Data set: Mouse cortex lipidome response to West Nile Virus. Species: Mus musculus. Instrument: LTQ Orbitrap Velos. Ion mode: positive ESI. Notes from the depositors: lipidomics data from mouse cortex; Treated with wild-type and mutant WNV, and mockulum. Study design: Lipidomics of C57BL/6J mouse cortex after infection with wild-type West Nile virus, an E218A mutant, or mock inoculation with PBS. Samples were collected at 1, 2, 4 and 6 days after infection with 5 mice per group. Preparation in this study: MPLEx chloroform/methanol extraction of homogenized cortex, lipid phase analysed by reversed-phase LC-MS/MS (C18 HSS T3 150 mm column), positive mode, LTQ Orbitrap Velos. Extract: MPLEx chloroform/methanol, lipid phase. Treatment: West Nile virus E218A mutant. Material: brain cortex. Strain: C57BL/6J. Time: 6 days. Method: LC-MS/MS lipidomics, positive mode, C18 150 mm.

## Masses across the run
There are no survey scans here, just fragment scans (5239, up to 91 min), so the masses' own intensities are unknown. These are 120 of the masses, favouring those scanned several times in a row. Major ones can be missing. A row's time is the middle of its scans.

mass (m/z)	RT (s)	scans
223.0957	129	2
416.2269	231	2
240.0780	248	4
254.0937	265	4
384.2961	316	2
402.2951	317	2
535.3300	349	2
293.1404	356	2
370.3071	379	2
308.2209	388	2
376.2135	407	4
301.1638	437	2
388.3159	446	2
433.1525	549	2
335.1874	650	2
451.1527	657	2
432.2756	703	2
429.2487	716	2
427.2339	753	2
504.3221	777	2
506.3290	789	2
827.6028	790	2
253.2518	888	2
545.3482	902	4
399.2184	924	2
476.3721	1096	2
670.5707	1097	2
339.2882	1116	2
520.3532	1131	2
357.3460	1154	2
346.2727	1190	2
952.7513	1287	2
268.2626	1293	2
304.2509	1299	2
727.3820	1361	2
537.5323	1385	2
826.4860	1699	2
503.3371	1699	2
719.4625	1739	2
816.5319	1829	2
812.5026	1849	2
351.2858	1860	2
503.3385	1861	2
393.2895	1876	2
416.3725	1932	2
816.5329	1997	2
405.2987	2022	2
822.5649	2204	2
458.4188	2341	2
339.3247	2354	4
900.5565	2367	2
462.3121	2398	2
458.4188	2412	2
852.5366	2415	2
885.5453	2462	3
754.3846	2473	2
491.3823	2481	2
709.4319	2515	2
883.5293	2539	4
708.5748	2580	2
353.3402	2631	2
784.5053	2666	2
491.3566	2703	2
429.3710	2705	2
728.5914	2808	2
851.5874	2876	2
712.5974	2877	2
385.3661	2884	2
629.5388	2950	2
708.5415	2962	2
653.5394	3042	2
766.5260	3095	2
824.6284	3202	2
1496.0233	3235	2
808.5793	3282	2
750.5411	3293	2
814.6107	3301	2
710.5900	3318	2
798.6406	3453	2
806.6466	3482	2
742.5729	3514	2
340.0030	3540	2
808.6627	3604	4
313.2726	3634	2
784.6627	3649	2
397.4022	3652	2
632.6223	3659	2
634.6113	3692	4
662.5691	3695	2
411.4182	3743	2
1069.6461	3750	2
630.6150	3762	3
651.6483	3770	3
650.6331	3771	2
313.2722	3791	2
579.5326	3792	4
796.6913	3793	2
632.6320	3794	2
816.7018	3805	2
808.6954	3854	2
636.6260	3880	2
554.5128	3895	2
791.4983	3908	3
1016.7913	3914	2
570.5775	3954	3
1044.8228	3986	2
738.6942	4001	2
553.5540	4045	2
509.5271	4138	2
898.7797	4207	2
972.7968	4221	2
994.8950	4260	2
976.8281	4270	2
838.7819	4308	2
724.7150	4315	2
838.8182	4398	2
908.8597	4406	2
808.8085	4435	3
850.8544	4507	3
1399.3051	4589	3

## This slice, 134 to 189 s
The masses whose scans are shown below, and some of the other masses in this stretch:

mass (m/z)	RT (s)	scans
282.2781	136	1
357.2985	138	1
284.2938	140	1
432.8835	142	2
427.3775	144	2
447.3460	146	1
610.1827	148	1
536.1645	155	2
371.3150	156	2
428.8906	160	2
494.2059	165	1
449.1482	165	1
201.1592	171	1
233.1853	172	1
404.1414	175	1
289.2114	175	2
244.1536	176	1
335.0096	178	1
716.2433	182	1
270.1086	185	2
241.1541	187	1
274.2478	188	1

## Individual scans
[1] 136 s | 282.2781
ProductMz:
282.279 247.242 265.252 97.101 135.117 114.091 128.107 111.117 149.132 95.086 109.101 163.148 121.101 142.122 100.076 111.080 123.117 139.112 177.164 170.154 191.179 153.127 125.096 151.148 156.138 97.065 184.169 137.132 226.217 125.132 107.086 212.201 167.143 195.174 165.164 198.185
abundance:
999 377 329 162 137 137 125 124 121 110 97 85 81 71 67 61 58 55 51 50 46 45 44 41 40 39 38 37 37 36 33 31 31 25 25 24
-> Losses from the precursor: NH3 to 265.252, H2O + NH3 to 247.242. Fragment formulas: 265.252 C18H33O+, 247.242 C18H31+, 135.117 C10H15+, 128.107 C7H14NO+, 114.091 C6H12NO+, 97.101 C7H13+. Tentatively the lipid FA 18:1 amide (C18H35NO, [M+H]+).

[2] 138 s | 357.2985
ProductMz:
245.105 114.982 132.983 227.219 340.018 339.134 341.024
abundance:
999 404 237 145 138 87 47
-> Best ion formula, uncertain: C21H41O4+. A better scan would help confirm this. Some main peaks are unassigned, so the spectrum may be mixed.

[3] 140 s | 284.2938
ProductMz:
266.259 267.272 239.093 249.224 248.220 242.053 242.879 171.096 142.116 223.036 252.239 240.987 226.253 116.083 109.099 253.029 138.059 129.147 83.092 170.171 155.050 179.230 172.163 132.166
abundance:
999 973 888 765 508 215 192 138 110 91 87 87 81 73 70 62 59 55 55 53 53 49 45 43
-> The ion is C18H38NO+. Some main peaks are unassigned, so the spectrum may be mixed.

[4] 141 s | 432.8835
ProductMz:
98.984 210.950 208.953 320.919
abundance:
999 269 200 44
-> Likely inorganic or metal-containing ion.

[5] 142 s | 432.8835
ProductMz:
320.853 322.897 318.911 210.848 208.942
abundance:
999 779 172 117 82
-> Likely inorganic or metal-containing ion. A better scan would help confirm this.

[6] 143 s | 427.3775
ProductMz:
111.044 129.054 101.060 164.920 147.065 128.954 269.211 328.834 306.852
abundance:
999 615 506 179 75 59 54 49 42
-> Assigned product ions: 129.054 C6H9O3+, 111.044 C6H7O2+. Likely formula C26H50O4 ([M+H]+, ion C26H51O4+).
Structure candidates for C26H50O4 [M+H]+, most likely first:
  bis(8-methylnonyl) hexanedioate, CC(C)CCCCCCCOC(=O)CCCCC(=O)OCCCCCCCC(C)C: 0.21
  didecyl hexanedioate, CCCCCCCCCCOC(=O)CCCCC(=O)OCCCCCCCCCC: 0.08
  bis(5-methyl-2-propan-2-ylhexyl) hexanedioate, CC(C)CCC(COC(=O)CCCCC(=O)OCC(CCC(C)C)C(C)C)C(C)C: 0.03
  not listed: 0.68

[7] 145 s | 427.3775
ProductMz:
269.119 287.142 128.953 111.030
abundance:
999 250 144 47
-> The ion is C26H51O4+. A better scan would help confirm this. Some main peaks are unassigned, so the spectrum may be mixed.

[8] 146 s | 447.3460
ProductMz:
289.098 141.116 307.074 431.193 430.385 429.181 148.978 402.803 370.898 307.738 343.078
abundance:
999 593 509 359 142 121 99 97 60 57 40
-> Best ion formula, uncertain: C28H47O4+. A better scan would help confirm this. Some main peaks are unassigned, so the spectrum may be mixed.

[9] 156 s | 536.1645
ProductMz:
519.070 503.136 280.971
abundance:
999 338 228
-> Likely siloxane background ion. A better scan would help confirm this.

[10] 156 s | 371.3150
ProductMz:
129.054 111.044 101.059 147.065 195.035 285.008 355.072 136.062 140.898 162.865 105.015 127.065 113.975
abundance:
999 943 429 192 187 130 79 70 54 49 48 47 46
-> Likely formula C22H42O4 ([M+H]+, ion C22H43O4+).

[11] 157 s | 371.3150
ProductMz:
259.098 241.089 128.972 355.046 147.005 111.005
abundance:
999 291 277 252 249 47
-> The ion is C22H43O4+. A better scan would help confirm this. Some main peaks are unassigned, so the spectrum may be mixed.

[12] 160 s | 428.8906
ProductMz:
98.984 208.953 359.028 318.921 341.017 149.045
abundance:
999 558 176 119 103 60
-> Likely Tris(1,3-dichloro-2-propyl) phosphate, O=P(OC(CCl)CCl)(OC(CCl)CCl)OC(CCl)CCl or a close isomer (C9H15Cl6O4P, [M+H]+). Class: Organic phosphoric acids and derivatives.
Structure candidates for C9H15Cl6O4P [M+H]+, most likely first:
  Tris(1,3-dichloro-2-propyl) phosphate, O=P(OC(CCl)CCl)(OC(CCl)CCl)OC(CCl)CCl: 0.40
  not listed: 0.60

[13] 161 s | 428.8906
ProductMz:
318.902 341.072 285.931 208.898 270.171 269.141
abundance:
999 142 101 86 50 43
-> The ion is C9H16Cl6O4P+. A better scan would help confirm this.

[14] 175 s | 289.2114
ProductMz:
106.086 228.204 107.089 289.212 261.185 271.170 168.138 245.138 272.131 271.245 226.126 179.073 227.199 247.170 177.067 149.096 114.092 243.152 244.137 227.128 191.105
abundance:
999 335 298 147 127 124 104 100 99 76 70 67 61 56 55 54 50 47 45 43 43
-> Low-mass fragments fit 168.138 C10H18NO+, 106.086 C4H12NO2+.

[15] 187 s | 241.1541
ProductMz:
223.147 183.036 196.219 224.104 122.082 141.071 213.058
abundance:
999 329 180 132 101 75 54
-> Best ion formula, uncertain: C12H21N2O3+.

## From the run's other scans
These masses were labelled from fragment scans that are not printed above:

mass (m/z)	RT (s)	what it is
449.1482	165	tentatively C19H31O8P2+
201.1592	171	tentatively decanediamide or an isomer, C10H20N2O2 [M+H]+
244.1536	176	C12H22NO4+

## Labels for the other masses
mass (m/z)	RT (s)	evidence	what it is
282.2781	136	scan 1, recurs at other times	tentatively FA 18:1 amide, C18H35NO [M+H]+, usually a lab contaminant (perhaps background, or a peak's tail)
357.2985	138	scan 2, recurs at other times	tentatively C21H41O4+ (the spectrum may be mixed) (perhaps background, or a peak's tail)
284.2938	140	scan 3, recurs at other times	probably C18H38NO+ (the spectrum may be mixed) (perhaps background, or a peak's tail)
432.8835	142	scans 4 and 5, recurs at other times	probably an inorganic or metal-containing ion (perhaps background, or a peak's tail)
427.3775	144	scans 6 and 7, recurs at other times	probably C26H50O4 [M+H]+ (perhaps background, or a peak's tail)
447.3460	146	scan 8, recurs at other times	tentatively C28H47O4+ (the spectrum may be mixed) (perhaps background, or a peak's tail)
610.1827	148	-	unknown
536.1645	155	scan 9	probably a siloxane background ion
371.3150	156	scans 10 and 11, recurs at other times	probably C22H42O4 [M+H]+ (perhaps background, or a peak's tail)
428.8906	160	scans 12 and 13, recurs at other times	likely Tris(1,3-dichloro-2-propyl) phosphate or an isomer, C9H15Cl6O4P [M+H]+, usually a lab contaminant (perhaps background, or a peak's tail)
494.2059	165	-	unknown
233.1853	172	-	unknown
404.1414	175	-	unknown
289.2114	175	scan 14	unknown
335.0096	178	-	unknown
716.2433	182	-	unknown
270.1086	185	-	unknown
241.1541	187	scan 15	tentatively C12H21N2O3+
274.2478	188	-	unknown